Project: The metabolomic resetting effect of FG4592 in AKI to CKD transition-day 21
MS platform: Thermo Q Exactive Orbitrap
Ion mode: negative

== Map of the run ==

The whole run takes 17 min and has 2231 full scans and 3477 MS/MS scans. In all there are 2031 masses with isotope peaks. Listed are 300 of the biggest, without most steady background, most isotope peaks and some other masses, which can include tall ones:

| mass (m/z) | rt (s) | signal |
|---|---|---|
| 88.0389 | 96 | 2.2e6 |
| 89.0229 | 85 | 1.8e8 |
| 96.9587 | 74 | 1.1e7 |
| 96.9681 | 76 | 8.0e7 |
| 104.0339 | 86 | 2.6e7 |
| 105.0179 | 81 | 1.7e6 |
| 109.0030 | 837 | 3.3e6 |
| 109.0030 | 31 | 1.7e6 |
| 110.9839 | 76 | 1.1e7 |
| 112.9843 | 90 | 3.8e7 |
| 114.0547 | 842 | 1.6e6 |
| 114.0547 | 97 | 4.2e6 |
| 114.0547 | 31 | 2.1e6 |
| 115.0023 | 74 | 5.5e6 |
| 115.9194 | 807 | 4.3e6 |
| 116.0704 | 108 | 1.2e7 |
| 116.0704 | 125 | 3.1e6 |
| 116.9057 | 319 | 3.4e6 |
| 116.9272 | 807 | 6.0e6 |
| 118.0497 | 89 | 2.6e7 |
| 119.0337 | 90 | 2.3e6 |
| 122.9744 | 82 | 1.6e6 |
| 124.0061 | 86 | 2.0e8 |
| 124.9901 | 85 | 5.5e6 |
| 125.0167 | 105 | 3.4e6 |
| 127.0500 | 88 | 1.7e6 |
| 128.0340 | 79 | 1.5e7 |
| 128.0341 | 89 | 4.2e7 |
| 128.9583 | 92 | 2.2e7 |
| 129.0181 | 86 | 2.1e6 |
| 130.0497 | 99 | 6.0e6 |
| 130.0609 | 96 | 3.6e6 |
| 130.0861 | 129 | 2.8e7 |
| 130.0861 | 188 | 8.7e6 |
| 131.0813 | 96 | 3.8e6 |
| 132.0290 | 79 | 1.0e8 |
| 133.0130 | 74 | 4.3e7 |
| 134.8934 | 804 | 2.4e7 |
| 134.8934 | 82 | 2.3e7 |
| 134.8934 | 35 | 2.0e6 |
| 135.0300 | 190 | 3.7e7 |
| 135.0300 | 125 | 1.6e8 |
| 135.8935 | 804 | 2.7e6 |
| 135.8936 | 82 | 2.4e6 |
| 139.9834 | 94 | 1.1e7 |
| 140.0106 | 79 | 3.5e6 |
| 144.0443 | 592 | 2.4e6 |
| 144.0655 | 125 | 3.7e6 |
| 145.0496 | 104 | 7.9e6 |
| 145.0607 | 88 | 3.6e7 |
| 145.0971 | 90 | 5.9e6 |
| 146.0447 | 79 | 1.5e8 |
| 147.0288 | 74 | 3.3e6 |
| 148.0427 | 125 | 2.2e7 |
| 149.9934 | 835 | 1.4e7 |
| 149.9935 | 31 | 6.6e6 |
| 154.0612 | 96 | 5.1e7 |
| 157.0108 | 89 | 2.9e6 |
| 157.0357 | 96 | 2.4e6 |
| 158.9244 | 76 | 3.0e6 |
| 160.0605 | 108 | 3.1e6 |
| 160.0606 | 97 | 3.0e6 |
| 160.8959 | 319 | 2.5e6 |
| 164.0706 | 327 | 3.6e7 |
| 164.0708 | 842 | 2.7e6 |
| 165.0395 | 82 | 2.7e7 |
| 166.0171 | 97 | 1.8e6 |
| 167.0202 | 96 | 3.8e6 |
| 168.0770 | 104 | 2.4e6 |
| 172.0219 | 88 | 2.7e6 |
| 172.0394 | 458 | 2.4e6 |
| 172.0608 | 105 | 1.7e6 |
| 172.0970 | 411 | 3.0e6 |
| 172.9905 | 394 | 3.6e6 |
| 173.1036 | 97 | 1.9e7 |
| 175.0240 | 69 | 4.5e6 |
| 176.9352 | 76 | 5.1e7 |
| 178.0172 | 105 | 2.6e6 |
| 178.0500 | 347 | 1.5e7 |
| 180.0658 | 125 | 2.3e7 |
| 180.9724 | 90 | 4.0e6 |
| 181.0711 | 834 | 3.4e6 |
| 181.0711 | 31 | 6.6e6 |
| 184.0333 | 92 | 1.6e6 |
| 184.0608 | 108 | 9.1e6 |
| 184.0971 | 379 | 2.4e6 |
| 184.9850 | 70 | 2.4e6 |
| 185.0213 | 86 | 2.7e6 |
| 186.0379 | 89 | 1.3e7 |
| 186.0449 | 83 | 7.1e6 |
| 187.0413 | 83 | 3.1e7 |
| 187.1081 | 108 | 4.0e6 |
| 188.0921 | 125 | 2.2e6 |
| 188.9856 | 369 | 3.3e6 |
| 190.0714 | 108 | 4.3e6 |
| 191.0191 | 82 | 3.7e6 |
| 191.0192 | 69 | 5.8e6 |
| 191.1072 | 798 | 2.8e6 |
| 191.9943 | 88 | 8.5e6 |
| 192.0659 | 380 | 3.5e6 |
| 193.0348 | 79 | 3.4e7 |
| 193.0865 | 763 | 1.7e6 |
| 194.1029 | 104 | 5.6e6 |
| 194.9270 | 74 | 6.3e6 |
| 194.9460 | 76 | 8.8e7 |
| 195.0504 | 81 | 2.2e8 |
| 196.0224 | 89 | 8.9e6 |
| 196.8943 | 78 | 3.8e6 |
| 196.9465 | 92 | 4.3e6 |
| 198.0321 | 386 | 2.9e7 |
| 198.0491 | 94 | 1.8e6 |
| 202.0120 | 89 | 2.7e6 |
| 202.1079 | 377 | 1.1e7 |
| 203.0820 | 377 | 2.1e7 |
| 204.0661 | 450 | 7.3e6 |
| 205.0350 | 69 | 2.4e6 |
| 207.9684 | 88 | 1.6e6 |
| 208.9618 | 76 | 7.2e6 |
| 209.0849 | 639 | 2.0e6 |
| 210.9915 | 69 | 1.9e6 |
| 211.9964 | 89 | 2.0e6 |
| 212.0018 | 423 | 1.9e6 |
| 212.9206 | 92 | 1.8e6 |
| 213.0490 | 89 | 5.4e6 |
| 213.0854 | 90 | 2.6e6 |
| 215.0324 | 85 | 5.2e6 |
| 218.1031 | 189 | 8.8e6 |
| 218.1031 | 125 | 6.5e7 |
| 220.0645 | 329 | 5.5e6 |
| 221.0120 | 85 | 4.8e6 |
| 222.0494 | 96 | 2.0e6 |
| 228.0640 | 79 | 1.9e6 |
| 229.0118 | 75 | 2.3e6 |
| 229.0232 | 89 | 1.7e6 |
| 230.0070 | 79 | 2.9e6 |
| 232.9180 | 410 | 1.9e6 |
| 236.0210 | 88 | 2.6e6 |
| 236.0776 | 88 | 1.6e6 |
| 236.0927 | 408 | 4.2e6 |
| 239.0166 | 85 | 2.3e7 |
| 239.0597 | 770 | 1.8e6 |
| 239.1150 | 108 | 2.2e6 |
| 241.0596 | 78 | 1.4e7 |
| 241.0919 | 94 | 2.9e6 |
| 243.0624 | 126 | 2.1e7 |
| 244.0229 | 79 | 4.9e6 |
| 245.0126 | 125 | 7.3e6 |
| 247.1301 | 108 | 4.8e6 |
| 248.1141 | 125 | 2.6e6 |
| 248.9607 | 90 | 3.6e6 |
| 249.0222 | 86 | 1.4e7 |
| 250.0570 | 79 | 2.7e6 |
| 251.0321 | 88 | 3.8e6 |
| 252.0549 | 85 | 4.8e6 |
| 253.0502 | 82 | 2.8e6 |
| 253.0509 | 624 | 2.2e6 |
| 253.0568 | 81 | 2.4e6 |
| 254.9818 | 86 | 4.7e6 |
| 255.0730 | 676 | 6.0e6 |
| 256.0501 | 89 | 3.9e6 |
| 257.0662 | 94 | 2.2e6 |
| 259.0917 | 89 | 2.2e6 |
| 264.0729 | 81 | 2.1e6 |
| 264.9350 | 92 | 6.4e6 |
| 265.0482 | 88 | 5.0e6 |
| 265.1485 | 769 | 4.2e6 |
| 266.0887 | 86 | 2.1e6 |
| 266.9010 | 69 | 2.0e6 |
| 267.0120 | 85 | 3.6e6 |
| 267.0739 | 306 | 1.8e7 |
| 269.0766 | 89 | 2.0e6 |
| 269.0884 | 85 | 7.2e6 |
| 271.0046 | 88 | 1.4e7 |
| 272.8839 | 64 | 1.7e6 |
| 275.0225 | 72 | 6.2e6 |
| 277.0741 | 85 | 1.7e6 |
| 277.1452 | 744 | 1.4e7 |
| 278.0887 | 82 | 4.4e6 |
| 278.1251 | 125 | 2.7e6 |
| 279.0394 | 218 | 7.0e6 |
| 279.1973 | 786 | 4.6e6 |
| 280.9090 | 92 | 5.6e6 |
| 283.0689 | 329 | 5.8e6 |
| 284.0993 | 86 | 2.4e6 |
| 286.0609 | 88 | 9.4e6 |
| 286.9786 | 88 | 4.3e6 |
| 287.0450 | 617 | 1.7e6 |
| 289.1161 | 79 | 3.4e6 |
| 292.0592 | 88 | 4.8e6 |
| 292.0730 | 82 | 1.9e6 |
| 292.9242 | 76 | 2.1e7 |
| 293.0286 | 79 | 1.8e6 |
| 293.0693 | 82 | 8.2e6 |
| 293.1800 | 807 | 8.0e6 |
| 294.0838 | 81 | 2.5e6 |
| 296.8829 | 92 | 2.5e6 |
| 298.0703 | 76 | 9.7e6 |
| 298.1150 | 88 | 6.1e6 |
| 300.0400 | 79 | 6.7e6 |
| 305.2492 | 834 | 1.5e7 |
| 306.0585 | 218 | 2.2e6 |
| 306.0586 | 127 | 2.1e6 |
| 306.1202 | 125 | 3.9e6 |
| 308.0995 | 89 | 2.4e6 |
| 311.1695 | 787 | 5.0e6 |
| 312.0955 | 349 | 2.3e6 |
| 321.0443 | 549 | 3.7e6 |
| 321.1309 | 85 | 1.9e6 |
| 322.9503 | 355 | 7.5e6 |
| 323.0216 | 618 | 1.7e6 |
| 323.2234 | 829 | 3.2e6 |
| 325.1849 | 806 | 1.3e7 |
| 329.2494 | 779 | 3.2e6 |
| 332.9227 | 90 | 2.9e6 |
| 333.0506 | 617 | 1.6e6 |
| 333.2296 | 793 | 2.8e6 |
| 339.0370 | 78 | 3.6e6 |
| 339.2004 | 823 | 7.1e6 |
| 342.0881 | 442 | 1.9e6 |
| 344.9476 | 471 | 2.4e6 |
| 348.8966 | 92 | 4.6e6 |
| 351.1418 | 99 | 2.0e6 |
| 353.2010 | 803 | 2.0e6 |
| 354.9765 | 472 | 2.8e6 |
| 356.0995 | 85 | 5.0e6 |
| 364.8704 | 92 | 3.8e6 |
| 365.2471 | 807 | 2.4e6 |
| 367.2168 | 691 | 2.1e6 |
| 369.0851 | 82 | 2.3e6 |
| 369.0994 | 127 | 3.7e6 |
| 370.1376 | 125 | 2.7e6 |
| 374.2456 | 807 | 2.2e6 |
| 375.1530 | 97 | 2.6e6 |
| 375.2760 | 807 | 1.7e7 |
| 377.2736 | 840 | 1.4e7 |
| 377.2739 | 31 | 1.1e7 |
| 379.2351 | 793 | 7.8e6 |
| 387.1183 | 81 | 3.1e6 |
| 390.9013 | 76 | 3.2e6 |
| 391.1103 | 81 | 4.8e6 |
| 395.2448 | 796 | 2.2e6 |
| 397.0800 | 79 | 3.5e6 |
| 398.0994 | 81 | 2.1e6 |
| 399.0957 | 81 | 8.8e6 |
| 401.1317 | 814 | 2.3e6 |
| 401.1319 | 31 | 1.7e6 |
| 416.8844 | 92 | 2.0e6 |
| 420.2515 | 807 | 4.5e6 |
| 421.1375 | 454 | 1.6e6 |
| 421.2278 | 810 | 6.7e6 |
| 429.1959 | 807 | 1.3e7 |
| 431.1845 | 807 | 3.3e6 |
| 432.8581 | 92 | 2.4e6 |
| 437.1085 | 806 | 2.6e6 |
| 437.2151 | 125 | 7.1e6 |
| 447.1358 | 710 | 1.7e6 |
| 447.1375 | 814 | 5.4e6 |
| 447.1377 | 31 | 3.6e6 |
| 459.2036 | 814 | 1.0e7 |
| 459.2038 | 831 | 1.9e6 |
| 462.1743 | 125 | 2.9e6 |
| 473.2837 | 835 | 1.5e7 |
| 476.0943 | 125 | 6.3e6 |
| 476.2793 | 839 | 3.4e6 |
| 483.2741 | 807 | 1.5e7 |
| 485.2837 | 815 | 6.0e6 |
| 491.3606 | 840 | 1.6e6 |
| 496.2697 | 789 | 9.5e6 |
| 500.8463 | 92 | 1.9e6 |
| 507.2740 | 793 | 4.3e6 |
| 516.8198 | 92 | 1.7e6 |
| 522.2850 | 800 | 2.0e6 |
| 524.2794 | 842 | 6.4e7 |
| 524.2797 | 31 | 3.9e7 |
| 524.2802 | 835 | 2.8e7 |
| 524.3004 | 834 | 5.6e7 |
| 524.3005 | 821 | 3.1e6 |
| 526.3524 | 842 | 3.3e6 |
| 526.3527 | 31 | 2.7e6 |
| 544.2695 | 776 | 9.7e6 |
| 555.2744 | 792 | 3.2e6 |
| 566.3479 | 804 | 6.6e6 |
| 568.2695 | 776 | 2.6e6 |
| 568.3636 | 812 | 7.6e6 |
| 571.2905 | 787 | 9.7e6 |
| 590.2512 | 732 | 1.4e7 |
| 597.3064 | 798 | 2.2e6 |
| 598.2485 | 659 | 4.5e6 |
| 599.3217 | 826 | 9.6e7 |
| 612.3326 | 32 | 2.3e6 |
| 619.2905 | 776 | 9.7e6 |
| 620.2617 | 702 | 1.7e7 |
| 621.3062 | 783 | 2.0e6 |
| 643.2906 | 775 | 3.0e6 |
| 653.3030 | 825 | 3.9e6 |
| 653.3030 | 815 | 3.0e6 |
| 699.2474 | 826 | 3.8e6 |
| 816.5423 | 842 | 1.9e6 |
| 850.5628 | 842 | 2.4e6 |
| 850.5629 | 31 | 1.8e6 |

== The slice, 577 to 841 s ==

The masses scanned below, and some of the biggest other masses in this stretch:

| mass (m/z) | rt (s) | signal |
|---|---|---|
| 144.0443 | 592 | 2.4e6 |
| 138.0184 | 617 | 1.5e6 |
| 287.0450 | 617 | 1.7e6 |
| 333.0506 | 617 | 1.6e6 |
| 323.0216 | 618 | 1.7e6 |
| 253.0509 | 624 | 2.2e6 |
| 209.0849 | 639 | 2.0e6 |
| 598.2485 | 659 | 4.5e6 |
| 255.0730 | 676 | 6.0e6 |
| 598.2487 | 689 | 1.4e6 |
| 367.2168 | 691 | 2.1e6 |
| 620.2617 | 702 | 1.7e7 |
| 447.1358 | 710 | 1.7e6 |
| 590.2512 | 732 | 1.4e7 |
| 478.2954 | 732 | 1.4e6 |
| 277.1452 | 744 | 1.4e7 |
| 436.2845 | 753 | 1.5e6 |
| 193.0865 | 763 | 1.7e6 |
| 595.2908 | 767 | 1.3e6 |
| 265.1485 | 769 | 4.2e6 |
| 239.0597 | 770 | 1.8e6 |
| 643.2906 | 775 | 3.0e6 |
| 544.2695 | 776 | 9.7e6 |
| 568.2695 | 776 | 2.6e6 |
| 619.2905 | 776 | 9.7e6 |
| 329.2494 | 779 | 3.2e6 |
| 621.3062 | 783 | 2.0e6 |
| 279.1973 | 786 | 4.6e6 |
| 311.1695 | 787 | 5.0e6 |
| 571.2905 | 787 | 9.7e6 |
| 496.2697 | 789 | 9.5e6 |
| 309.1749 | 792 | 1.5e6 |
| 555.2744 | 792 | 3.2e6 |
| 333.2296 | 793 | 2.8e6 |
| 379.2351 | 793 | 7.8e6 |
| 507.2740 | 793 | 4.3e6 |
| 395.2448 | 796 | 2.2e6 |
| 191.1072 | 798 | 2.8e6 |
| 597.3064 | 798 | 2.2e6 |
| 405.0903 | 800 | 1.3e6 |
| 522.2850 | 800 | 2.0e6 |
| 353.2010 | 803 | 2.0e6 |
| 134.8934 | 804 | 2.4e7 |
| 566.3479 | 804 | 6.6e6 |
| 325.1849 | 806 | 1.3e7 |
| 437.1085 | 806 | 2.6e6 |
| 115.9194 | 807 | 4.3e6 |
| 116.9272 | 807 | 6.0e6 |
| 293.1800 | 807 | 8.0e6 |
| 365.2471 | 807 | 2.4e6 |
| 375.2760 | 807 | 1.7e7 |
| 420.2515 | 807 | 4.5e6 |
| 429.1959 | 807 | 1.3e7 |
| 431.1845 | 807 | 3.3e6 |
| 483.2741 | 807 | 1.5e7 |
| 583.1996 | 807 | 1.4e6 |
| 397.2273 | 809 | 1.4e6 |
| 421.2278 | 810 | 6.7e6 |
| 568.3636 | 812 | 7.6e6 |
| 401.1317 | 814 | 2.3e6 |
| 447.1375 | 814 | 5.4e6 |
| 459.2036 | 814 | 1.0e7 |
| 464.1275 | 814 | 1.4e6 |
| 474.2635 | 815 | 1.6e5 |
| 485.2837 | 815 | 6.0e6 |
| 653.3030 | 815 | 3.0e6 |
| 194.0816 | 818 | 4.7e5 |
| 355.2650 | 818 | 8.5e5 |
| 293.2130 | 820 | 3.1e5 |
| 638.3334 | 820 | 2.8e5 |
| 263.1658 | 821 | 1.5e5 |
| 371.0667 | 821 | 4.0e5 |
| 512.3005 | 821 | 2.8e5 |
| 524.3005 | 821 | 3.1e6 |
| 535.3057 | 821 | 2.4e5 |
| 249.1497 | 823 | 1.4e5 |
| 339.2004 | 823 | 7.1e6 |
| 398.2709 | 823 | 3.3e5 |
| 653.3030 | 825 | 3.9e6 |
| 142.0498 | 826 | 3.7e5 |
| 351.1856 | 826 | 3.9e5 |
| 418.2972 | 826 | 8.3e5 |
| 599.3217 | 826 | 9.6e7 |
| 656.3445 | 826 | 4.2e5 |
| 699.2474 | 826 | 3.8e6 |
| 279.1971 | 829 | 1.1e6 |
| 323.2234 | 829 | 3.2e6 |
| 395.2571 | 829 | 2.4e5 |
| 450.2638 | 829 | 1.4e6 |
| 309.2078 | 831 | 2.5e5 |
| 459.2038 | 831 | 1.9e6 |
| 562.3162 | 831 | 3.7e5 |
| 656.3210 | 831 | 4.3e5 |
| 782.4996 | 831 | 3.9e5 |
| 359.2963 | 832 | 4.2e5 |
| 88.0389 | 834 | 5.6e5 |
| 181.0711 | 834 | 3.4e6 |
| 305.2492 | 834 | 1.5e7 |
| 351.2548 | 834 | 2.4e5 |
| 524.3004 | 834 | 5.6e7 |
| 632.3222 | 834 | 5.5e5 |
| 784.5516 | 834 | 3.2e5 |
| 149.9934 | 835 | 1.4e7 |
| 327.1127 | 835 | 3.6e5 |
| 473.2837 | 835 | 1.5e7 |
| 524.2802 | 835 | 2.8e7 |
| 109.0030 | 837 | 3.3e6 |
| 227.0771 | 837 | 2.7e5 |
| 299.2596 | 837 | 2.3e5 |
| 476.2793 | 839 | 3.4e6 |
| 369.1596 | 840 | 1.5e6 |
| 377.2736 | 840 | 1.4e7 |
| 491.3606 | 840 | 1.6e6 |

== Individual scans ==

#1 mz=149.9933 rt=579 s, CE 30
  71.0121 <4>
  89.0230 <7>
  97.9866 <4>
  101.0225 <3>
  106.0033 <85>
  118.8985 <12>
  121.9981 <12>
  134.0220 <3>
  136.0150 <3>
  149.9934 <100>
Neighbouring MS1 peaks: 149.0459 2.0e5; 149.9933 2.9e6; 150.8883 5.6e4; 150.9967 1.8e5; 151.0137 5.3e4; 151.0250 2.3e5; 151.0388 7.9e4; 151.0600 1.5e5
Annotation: C5N3O3-; most likely C5HN3O3 as [M-H]-. No structure assigned. Confidence 0.86.
Possible structures for C5HN3O3 [M-H]- (probability): [1,3]oxazolo[5,4-d]pyrimidine-2,5-dione, O=C1N=CC2=NC(=O)OC2=N1: 6%; [1,2]oxazolo[3,4-d]pyridazine-3,7-dione, O=C1N=NC=C2C(=O)ON=C12: 5%; none of these: 89%
Peaks: m/z 149.9934 C5N3O3- (precursor); m/z 121.9981 C4N3O2- (CO lost); m/z 106.0033 C4N3O- (CO2 lost)

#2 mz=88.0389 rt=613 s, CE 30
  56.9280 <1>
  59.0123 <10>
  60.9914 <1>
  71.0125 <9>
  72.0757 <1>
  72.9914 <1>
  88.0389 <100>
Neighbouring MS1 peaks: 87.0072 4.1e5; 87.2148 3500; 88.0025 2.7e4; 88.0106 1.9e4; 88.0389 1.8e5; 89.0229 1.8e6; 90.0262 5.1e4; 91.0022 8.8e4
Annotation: Neutral losses: NH3 to 71.0125. Ranked ion formulas (unconfirmed): C3H6NO2-, score 0.82. If right, neutral C3H7NO2, [M-H]-. Assuming C3H6NO2-: peaks explained: 71.0125 C3H3O2-, 59.0123 C2H3O2-. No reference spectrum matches.

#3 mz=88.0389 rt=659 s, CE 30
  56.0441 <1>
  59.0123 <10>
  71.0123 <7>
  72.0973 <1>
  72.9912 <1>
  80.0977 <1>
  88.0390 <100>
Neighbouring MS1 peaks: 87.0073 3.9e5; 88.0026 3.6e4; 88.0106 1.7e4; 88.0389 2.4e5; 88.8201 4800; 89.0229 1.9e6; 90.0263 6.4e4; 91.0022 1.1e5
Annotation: Neutral losses: NH3 to 71.0123. Ranked ion formulas (unconfirmed): C3H6NO2-, score 0.75. If right, neutral C3H7NO2, [M-H]-. Assuming C3H6NO2-: assigned product ions: 71.0123 C3H3O2-, 59.0123 C2H3O2-. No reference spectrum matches.

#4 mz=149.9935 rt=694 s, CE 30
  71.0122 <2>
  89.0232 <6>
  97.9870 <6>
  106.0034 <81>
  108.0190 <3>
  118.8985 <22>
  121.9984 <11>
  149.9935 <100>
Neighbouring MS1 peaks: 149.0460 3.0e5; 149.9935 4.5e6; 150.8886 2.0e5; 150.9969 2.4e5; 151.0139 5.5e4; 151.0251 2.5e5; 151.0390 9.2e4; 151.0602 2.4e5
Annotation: C5N3O3-; most likely C5HN3O3 as [M-H]-. No structure assigned. Confidence 0.86.
Possible structures for C5HN3O3 [M-H]- (probability): [1,3]oxazolo[5,4-d]pyrimidine-2,5-dione, O=C1N=CC2=NC(=O)OC2=N1: 6%; [1,2]oxazolo[3,4-d]pyridazine-3,7-dione, O=C1N=NC=C2C(=O)ON=C12: 5%; none of these: 89%
Peaks: m/z 149.9935 C5N3O3- (precursor); m/z 121.9984 C4N3O2- (CO lost); m/z 106.0034 C4N3O- (CO2 lost)

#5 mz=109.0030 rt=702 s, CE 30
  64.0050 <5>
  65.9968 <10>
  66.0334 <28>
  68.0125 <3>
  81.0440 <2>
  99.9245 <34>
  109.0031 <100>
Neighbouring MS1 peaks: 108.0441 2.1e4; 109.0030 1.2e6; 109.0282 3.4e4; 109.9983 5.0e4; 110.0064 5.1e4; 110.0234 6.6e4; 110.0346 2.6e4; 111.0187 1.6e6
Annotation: Neutral losses: HNCO to 65.9968. No confident formula. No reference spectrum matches.

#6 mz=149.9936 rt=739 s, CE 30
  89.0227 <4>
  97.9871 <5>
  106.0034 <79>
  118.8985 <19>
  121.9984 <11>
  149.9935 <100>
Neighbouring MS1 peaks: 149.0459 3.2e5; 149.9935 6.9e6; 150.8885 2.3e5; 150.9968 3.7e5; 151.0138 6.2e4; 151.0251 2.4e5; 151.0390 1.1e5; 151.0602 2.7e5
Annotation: C5N3O3-; most likely C5HN3O3 as [M-H]-. No structure assigned. Confidence 0.86.
Possible structures for C5HN3O3 [M-H]- (probability): [1,3]oxazolo[5,4-d]pyrimidine-2,5-dione, O=C1N=CC2=NC(=O)OC2=N1: 6%; [1,2]oxazolo[3,4-d]pyridazine-3,7-dione, O=C1N=NC=C2C(=O)ON=C12: 5%; none of these: 89%
Peaks: m/z 149.9935 C5N3O3- (precursor); m/z 121.9984 C4N3O2- (CO lost); m/z 106.0034 C4N3O- (CO2 lost)

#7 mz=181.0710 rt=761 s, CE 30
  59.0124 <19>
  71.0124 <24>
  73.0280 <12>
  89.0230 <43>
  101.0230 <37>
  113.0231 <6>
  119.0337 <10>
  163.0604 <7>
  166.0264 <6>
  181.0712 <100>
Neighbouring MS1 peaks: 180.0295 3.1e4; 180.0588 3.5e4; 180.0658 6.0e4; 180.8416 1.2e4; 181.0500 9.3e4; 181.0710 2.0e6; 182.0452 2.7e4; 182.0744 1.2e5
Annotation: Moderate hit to Mannitol, OCC(O)C(O)C(O)C(O)CO; C6H14O6 as [M-H]-. The formula is firmer than the structure. Belongs to Organic oxygen compounds > Organooxygen compounds.
Peaks: m/z 181.0712 C6H13O6- (precursor); m/z 163.0604 C6H11O5- (H2O lost); m/z 119.0337 C4H7O4- (C2H6O2 lost); m/z 113.0231 C5H5O3-; m/z 101.0230 C4H5O3-; m/z 89.0230 C3H5O3- (C3H8O3 lost); m/z 73.0280 C3H5O2- (C3H8O4 lost); m/z 71.0124 C3H3O2-; m/z 59.0124 C2H3O2- (C4H10O4 lost)

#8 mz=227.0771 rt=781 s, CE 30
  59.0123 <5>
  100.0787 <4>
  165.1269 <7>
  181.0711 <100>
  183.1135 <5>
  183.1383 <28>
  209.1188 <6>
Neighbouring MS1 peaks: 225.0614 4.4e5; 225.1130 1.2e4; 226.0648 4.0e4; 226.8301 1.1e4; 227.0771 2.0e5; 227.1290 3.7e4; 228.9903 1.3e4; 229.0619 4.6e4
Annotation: This mass peaks at the same time as that of scan 7, and the two masses fit one molecule, C6H14O6, as [M-H]- there and [M+HCOO]- here. So this ion is probably C7H15O8-.
Peaks: m/z 181.0711 C6H13O6- (CH2O2 lost); m/z 59.0123 C2H3O2- (C5H12O6 lost)

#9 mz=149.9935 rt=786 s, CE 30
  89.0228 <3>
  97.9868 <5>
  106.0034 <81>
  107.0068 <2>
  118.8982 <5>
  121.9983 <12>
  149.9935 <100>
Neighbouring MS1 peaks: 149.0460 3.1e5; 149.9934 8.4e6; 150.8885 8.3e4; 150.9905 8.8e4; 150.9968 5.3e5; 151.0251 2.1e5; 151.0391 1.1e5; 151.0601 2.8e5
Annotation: C5N3O3-; most likely C5HN3O3 as [M-H]-. No structure assigned. Confidence 0.86.
Possible structures for C5HN3O3 [M-H]- (probability): [1,3]oxazolo[5,4-d]pyrimidine-2,5-dione, O=C1N=CC2=NC(=O)OC2=N1: 6%; [1,2]oxazolo[3,4-d]pyridazine-3,7-dione, O=C1N=NC=C2C(=O)ON=C12: 5%; none of these: 89%
Peaks: m/z 149.9935 C5N3O3- (precursor); m/z 121.9983 C4N3O2- (CO lost); m/z 106.0034 C4N3O- (CO2 lost)

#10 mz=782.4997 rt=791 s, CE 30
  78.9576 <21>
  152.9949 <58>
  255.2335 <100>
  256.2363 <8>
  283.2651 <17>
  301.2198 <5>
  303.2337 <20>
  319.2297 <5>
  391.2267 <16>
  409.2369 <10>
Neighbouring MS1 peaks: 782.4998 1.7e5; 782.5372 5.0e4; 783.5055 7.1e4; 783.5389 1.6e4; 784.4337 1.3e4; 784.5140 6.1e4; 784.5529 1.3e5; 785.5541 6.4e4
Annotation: The ion is C42H73NO10P-.

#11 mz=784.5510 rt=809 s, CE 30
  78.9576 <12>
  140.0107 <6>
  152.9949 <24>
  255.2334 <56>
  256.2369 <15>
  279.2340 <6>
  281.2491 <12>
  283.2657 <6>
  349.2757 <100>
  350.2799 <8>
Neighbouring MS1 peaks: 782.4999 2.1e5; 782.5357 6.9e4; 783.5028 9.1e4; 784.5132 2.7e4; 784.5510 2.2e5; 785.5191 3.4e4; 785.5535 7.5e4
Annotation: A weak lead: PE 38:3;O, C43H80NO9P, [M-H]-. Confidence 0.53.
Peaks: m/z 152.9949 C3H6O5P-; m/z 140.0107 C2H7NO4P-; m/z 78.9576 O3P-

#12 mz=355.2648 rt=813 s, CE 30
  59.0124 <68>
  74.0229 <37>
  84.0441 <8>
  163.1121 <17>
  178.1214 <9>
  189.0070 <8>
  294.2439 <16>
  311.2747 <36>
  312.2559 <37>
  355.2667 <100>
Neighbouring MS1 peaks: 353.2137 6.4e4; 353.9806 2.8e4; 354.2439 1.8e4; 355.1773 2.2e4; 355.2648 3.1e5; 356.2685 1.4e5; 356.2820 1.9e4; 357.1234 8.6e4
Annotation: Neutral losses: HNCO to 312.2559, CO2 to 311.2747. Small ions: 74.0229 C2H4NO2-, 59.0124 C2H3O2-. Commonly read as 74.0229 (glycinate), though other structures fit. No confident formula. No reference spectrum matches.

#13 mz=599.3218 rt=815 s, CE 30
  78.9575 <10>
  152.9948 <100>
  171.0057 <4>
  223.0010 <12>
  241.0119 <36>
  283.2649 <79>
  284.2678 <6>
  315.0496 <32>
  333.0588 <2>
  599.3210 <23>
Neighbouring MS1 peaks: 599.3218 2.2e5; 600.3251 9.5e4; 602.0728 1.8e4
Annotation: LPI 18:0, C27H53O12P, [M-H]- (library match). Belongs to lysophosphatidylinositol.
Peaks: m/z 599.3210 C27H52O12P- (precursor); m/z 333.0588 C9H18O11P-; m/z 152.9948 C3H6O5P-; m/z 78.9575 O3P-

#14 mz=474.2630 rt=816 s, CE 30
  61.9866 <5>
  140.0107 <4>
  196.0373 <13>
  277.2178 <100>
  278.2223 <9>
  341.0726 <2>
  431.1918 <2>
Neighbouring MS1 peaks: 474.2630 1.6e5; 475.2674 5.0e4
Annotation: Level 3: LPE 18:3 | C23H42NO7P | [M-H]-.
Peaks: m/z 140.0107 C2H7NO4P-

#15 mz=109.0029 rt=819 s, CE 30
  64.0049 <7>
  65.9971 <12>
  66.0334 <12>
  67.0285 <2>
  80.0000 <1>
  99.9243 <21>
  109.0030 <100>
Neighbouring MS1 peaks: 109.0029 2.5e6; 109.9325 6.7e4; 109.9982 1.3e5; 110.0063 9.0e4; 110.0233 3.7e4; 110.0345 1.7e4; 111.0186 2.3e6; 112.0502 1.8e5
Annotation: Neutral losses: HNCO to 65.9971. No confident formula. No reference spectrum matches.

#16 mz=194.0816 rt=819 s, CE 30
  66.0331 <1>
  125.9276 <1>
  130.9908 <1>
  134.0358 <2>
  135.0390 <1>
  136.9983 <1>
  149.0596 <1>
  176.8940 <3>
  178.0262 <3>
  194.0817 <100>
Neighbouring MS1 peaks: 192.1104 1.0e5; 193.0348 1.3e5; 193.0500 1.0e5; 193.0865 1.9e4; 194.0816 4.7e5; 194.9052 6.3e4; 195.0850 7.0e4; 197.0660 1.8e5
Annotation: Neutral losses: CH3NO to 149.0596. No confident formula. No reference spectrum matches.

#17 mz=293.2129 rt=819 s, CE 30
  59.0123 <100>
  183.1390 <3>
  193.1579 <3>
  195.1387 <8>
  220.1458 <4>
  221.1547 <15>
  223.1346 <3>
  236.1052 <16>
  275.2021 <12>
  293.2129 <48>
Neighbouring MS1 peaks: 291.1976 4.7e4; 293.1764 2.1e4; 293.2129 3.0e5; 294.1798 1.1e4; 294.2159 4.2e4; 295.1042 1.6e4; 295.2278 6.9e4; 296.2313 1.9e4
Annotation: A weak lead: FA 18:3;O, C18H30O3, [M-H]-. Confidence 0.57.
Peaks: m/z 293.2129 C18H29O3- (precursor); m/z 221.1547 C14H21O2- (C4H8O lost); m/z 195.1387 C12H19O2- (C6H10O lost); m/z 59.0123 C2H3O2-

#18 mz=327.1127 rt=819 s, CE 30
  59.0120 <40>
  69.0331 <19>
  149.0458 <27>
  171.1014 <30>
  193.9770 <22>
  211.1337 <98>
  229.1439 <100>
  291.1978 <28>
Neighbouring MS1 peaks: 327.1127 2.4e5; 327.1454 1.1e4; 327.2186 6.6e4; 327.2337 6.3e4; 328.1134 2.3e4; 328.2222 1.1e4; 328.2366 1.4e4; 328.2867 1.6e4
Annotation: Small ions: 59.0120 C2H3O2-. Ranked ion formulas (unconfirmed): C13H19N4O4S-, score 0.25. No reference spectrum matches.

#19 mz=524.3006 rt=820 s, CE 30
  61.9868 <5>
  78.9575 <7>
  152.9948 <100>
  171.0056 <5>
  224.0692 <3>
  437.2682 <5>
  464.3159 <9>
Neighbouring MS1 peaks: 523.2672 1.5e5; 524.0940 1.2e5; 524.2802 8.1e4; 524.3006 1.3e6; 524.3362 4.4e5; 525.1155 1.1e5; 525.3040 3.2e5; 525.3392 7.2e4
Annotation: Probably LPS 18:0, C24H48NO9P, as [M-H]-. Confidence 0.84.
Peaks: m/z 152.9948 C3H6O5P-; m/z 78.9575 O3P-

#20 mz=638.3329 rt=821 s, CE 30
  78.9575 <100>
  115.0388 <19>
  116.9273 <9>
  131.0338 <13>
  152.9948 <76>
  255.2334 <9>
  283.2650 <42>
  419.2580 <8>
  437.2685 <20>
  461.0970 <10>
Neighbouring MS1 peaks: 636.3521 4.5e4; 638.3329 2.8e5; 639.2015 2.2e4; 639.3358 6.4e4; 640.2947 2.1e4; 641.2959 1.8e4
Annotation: A weak lead: PS 23:1;O2, C29H54NO12P, [M-H]-. Confidence 0.74.
Peaks: m/z 419.2580 C21H39O8-; m/z 152.9948 C3H6O5P-; m/z 131.0338 C5H7O4-; m/z 115.0388 C5H7O3-; m/z 78.9575 O3P-

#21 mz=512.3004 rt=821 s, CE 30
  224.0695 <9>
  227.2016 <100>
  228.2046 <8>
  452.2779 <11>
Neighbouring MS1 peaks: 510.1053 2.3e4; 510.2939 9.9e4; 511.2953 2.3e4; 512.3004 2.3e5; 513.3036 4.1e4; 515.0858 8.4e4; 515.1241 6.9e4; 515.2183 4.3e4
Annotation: [M+HCOO]- of LPC 14:0, C22H46NO7P (rule-based lipid annotation).
Peaks: m/z 452.2779 C21H43NO7P- (C2H4O2 lost); m/z 227.2016 C14H27O2-

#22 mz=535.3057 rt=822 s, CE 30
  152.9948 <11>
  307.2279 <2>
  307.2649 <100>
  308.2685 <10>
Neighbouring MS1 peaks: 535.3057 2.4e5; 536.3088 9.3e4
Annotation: Ranked ion formulas (unconfirmed): C25H49N2O6P2-, score 0.08. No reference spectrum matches.

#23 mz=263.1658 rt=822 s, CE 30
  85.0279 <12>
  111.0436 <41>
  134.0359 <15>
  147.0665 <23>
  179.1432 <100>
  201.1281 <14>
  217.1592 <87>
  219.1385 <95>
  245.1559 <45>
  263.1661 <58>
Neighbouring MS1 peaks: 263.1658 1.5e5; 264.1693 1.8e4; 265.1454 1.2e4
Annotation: Neutral losses: H2O to 245.1559, CH2O2 to 217.1592. Ranked ion formulas (unconfirmed): C16H23O3-, score 0.86; C13H27O3S-, score 0.09. Assuming C16H23O3-: assigned product ions: 219.1385 C14H19O2-, 217.1592 C15H21O-, 201.1281 C14H17O-, 179.1432 C12H19O-, 111.0436 C6H7O2-, 85.0279 C4H5O2-. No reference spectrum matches.

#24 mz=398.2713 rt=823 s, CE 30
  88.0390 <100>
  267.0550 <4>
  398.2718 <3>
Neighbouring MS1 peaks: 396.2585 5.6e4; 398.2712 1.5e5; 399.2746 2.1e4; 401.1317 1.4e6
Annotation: Small ions: 88.0390 C3H6NO2-. Ranked ion formulas (unconfirmed): C22H40NO3S-, score 0.65. If right, neutral C22H41NO3S, [M-H]-. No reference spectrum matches.

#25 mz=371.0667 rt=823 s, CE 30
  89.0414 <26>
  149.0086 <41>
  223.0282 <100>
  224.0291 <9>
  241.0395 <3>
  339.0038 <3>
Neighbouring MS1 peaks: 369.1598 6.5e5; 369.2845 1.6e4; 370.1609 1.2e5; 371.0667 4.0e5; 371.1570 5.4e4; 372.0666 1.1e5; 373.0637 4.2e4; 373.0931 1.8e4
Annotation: Ranked ion formulas (unconfirmed): C13H15N4O7S-, score 0.19. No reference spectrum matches.

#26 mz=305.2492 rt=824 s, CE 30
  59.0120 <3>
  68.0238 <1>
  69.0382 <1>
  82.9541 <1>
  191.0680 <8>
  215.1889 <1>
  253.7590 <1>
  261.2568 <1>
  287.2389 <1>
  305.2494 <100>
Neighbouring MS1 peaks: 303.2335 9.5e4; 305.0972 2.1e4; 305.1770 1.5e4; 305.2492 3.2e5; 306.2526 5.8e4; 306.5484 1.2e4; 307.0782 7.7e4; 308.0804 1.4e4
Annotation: Neutral losses: H2O to 287.2389, CO2 to 261.2568. Small ions: 59.0120 C2H3O2-. No confident formula. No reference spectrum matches.

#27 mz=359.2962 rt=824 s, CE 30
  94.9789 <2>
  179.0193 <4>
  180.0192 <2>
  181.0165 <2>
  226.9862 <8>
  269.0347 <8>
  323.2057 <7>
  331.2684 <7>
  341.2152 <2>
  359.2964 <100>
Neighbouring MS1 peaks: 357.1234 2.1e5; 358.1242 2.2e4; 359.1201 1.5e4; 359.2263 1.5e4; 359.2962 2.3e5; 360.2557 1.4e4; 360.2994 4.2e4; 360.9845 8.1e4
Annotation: No confident formula. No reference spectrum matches.

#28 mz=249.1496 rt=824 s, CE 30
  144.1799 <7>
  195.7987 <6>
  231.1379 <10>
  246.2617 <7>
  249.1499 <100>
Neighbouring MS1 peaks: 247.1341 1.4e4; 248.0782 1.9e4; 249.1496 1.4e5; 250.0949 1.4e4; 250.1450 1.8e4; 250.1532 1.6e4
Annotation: Tentative composition C15H21O3-.

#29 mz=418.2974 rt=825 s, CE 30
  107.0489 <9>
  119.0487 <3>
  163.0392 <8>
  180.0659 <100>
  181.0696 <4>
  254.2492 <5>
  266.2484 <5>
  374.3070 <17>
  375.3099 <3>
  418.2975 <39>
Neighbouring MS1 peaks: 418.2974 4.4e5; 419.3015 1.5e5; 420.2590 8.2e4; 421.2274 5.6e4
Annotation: [M-H]- of C25H41NO4; probably Tyr-C16:0, CCCCCCCCCCCCCCCC(=O)NC(Cc1ccc(O)cc1)C(=O)O or a near isomer. Confidence 0.83. Likely class: Carboxylic acids and derivatives.
Peaks: m/z 266.2484 C17H32NO- (C8H8O3 lost); m/z 254.2492 C16H32NO- (C9H8O3 lost); m/z 180.0659 C9H10NO3-; m/z 163.0392 C9H7O3-; m/z 107.0489 C7H7O-

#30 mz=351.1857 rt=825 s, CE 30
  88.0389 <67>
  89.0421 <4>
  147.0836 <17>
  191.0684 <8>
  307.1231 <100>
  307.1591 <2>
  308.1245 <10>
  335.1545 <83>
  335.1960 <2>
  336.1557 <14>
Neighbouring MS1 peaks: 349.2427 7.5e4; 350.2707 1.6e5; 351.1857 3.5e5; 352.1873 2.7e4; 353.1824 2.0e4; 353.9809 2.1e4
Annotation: Small ions: 88.0389 C3H6NO2-. Ranked ion formulas (unconfirmed): C17H27N4O2S-, score 0.14. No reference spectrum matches.

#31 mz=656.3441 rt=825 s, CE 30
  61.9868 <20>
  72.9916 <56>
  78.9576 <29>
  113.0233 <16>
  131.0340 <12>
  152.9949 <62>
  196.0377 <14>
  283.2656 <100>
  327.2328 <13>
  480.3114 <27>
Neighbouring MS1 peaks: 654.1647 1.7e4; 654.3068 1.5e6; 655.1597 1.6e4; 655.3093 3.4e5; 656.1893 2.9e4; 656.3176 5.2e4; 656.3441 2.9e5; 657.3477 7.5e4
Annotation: Neutral losses: C6H8O6 to 480.3114. Small ions: 72.9916 C2HO3-. No confident formula. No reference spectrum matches.

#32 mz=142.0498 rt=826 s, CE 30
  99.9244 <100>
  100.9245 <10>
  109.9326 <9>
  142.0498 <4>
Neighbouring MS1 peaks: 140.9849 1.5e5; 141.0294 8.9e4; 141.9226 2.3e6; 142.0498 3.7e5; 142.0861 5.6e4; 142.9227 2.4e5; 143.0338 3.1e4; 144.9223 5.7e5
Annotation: Likely inorganic or metal-containing ion. Confidence 0.80. The spectrum may be mixed.

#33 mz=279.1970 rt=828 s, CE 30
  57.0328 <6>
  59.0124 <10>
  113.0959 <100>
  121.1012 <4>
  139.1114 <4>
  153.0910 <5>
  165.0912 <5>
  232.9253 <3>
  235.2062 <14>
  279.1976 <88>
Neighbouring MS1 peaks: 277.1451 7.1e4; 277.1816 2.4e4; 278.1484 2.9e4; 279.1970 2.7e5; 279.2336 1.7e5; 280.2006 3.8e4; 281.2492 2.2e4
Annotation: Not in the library, but it fragments like FA 18:3;O offset by -14.0157 = -CH2. (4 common, 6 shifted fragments) Formula C17H28O3, [M-H]-. Suggests one CH2 fewer (demethylated form or lower homolog). The formula is firmer than the structure.
Peaks: m/z 235.2062 C16H27O- (CO2 lost); m/z 165.0912 C10H13O2- (C7H14O lost); m/z 153.0910 C9H13O2- (C8H14O lost); m/z 139.1114 C9H15O- (C8H12O2 lost); m/z 121.1012 C9H13- (C8H14O3 lost); m/z 113.0959 C7H13O- (C10H14O2 lost); m/z 59.0124 C2H3O2-; m/z 57.0328 C3H5O-

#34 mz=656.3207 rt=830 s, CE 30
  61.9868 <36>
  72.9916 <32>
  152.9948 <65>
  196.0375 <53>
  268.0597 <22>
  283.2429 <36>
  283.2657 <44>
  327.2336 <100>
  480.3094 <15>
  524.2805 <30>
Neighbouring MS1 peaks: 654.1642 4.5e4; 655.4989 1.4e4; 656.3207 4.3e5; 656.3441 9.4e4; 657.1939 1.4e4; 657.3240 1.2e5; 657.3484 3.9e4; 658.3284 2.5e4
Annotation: Neutral losses: C5H8O4 to 524.2805. Small ions: 72.9916 C2HO3-. No confident formula. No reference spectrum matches.

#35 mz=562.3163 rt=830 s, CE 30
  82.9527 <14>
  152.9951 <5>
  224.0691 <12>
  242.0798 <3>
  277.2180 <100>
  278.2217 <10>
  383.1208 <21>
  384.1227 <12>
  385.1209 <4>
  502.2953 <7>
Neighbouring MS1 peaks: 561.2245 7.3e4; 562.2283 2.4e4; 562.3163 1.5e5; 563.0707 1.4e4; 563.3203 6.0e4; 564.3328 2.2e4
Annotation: Level 3: LPC 18:3 | C26H48NO7P | [M+HCOO]-.
Peaks: m/z 152.9951 C3H6O5P-

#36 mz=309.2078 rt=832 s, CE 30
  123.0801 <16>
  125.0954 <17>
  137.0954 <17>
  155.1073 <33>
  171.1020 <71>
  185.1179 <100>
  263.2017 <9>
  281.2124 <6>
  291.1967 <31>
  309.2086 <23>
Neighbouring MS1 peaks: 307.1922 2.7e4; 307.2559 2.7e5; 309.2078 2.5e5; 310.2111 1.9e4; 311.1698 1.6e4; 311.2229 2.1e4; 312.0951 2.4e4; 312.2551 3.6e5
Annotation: The ion is C18H29O4-. Confidence 1.00.
Peaks: m/z 291.1967 C18H27O3- (H2O lost); m/z 281.2124 C17H29O3- (CO lost); m/z 263.2017 C17H27O2- (CH2O2 lost); m/z 185.1179 C10H17O3- (C8H12O lost); m/z 171.1020 C9H15O3- (C9H14O lost); m/z 155.1073 C9H15O2- (C9H14O2 lost); m/z 137.0954 C9H13O- (C9H16O3 lost); m/z 125.0954 C8H13O- (C10H16O3 lost); m/z 123.0801 C8H11O- (C10H18O3 lost)

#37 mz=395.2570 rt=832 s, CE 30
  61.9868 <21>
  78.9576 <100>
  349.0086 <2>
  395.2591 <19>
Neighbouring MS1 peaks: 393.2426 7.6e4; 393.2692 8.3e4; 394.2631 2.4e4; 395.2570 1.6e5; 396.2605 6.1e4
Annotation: Ranked ion formulas (unconfirmed): C19H40O6P-, score 0.52. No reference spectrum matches.

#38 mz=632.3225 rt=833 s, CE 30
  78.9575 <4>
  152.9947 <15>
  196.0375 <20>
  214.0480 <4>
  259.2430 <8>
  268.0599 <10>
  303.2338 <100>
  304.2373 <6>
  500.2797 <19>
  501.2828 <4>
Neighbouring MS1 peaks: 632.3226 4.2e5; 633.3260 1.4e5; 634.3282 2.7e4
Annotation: Tentative composition C30H51NO11P-.

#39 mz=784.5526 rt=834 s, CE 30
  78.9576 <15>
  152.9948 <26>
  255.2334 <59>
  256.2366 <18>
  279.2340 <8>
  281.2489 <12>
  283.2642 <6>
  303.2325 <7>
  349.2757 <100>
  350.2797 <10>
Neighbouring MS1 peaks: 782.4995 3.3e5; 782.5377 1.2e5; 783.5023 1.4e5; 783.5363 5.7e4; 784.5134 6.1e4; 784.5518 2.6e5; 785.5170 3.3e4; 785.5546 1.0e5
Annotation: A weak lead: PE 38:3;O, C43H80NO9P, [M-H]-. Confidence 0.53.
Peaks: m/z 303.2325 C20H31O2-; m/z 283.2642 C18H35O2-; m/z 281.2489 C18H33O2-; m/z 152.9948 C3H6O5P-; m/z 78.9576 O3P-

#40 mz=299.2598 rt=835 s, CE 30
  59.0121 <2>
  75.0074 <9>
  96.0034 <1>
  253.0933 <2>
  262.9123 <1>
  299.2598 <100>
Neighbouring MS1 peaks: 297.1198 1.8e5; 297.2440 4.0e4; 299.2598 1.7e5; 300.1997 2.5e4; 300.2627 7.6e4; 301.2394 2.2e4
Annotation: Small ions: 75.0074 C2H3O3-, 59.0121 C2H3O2-. No confident formula. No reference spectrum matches.

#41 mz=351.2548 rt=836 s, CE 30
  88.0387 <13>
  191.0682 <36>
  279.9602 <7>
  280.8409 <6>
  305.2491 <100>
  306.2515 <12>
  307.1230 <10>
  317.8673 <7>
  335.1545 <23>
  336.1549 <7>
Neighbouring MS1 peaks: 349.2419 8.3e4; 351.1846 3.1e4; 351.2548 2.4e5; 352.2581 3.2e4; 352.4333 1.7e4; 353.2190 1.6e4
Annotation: Neutral losses: CH2O2 to 305.2491. Small ions: 88.0387 C3H6NO2-. No confident formula. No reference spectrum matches.

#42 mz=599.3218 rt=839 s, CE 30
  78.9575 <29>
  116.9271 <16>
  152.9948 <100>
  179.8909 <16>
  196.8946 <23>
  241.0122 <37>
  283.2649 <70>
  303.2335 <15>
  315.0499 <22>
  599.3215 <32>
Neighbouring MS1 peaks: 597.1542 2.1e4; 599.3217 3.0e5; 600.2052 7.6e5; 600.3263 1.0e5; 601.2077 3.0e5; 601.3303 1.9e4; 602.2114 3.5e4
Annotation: The ion is C27H52O12P-.

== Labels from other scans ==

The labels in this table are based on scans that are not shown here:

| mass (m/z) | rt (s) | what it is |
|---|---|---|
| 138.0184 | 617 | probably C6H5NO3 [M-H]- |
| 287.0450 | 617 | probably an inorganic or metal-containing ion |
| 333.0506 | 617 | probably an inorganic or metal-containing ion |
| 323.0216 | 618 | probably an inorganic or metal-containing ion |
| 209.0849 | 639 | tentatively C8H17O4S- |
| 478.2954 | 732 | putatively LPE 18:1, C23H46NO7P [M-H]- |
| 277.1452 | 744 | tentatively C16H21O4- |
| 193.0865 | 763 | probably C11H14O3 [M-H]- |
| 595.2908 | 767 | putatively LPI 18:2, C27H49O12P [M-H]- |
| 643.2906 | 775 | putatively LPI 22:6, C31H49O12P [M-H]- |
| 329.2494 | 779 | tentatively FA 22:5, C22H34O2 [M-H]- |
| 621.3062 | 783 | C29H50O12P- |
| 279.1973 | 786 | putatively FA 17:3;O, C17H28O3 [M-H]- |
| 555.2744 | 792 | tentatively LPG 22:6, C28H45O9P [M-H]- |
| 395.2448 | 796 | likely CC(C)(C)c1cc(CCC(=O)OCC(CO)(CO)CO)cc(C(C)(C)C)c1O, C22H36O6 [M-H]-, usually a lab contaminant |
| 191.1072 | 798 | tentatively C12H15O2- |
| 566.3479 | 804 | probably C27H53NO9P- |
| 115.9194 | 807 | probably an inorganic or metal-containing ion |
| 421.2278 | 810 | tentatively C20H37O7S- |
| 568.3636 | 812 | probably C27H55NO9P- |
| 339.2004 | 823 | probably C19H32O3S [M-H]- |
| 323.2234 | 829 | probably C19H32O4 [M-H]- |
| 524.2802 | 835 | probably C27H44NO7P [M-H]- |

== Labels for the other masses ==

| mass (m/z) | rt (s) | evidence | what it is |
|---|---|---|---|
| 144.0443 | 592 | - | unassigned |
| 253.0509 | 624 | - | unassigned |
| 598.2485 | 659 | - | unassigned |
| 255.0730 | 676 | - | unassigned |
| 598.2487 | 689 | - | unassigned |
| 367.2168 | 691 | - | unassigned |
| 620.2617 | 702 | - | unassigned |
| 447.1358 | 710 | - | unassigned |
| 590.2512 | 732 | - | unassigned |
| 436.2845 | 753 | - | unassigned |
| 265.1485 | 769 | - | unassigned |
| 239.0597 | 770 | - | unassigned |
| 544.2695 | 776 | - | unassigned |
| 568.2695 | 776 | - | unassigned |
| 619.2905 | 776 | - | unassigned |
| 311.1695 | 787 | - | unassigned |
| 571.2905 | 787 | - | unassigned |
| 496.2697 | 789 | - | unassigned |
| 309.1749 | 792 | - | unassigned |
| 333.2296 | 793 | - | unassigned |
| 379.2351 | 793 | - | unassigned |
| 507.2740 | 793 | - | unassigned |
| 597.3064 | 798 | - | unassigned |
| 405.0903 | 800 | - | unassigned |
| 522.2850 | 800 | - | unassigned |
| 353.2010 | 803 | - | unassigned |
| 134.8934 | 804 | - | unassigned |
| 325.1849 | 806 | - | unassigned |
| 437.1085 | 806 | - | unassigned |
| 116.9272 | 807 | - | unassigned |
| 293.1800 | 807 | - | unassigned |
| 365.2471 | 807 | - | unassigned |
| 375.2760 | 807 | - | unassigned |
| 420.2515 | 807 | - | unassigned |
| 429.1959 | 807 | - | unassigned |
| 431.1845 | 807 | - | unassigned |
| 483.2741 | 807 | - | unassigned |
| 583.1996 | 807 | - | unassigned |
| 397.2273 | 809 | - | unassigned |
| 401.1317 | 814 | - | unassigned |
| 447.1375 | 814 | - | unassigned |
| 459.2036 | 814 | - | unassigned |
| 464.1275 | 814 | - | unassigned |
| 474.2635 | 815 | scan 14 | LPE 18:3, C23H42NO7P [M-H]- |
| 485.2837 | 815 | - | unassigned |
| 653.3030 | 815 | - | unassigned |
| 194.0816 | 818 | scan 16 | unassigned |
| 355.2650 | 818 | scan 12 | unassigned |
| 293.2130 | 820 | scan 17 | tentatively FA 18:3;O, C18H30O3 [M-H]- |
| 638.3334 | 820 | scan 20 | tentatively PS 23:1;O2, C29H54NO12P [M-H]- |
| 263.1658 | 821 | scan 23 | unassigned |
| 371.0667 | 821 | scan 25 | unassigned |
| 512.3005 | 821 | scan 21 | LPC 14:0, C22H46NO7P [M+HCOO]- |
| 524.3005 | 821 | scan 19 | likely LPS 18:0, C24H48NO9P [M-H]- |
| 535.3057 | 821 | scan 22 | unassigned |
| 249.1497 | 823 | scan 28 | tentatively C15H21O3- |
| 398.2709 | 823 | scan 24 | unassigned |
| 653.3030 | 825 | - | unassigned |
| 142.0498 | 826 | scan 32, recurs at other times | probably an inorganic or metal-containing ion (perhaps background, or a peak's tail) |
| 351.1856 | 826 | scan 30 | unassigned |
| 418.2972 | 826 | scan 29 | likely Tyr-C16:0 or an isomer, C25H41NO4 [M-H]- |
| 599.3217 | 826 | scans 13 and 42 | putatively LPI 18:0, C27H53O12P [M-H]- |
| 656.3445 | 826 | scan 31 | unassigned |
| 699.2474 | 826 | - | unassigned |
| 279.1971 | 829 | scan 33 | probably C17H28O3 [M-H]- |
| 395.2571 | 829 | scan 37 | unassigned |
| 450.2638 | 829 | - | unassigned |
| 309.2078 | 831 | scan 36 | C18H29O4- |
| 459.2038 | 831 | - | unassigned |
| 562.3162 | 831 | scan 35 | LPC 18:3, C26H48NO7P [M+HCOO]- |
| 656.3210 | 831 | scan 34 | unassigned |
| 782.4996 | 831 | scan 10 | probably C42H73NO10P- |
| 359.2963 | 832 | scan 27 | unassigned |
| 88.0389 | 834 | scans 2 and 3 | unassigned |
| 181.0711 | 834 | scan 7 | tentatively Mannitol or an isomer, C6H14O6 [M-H]- |
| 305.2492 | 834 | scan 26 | unassigned |
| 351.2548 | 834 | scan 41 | unassigned |
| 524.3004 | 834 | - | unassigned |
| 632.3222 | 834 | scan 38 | tentatively C30H51NO11P- |
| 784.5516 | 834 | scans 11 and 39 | tentatively PE 38:3;O, C43H80NO9P [M-H]- |
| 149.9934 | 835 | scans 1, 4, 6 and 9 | probably C5HN3O3 [M-H]- |
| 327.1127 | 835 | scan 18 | unassigned |
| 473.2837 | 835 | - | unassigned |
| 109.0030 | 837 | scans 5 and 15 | unassigned |
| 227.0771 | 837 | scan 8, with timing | probably [M+HCOO]- of the molecule that gives 181.0711 (tentatively Mannitol or an isomer) |
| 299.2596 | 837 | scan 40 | unassigned |
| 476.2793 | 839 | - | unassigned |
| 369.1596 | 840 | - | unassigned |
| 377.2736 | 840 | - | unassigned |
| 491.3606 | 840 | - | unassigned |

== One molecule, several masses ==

- At 834 s, 2 masses probably come from one molecule, tentatively Mannitol or an isomer (C6H14O6): 181.0711 [M-H]- and 227.0771 [M+HCOO]-.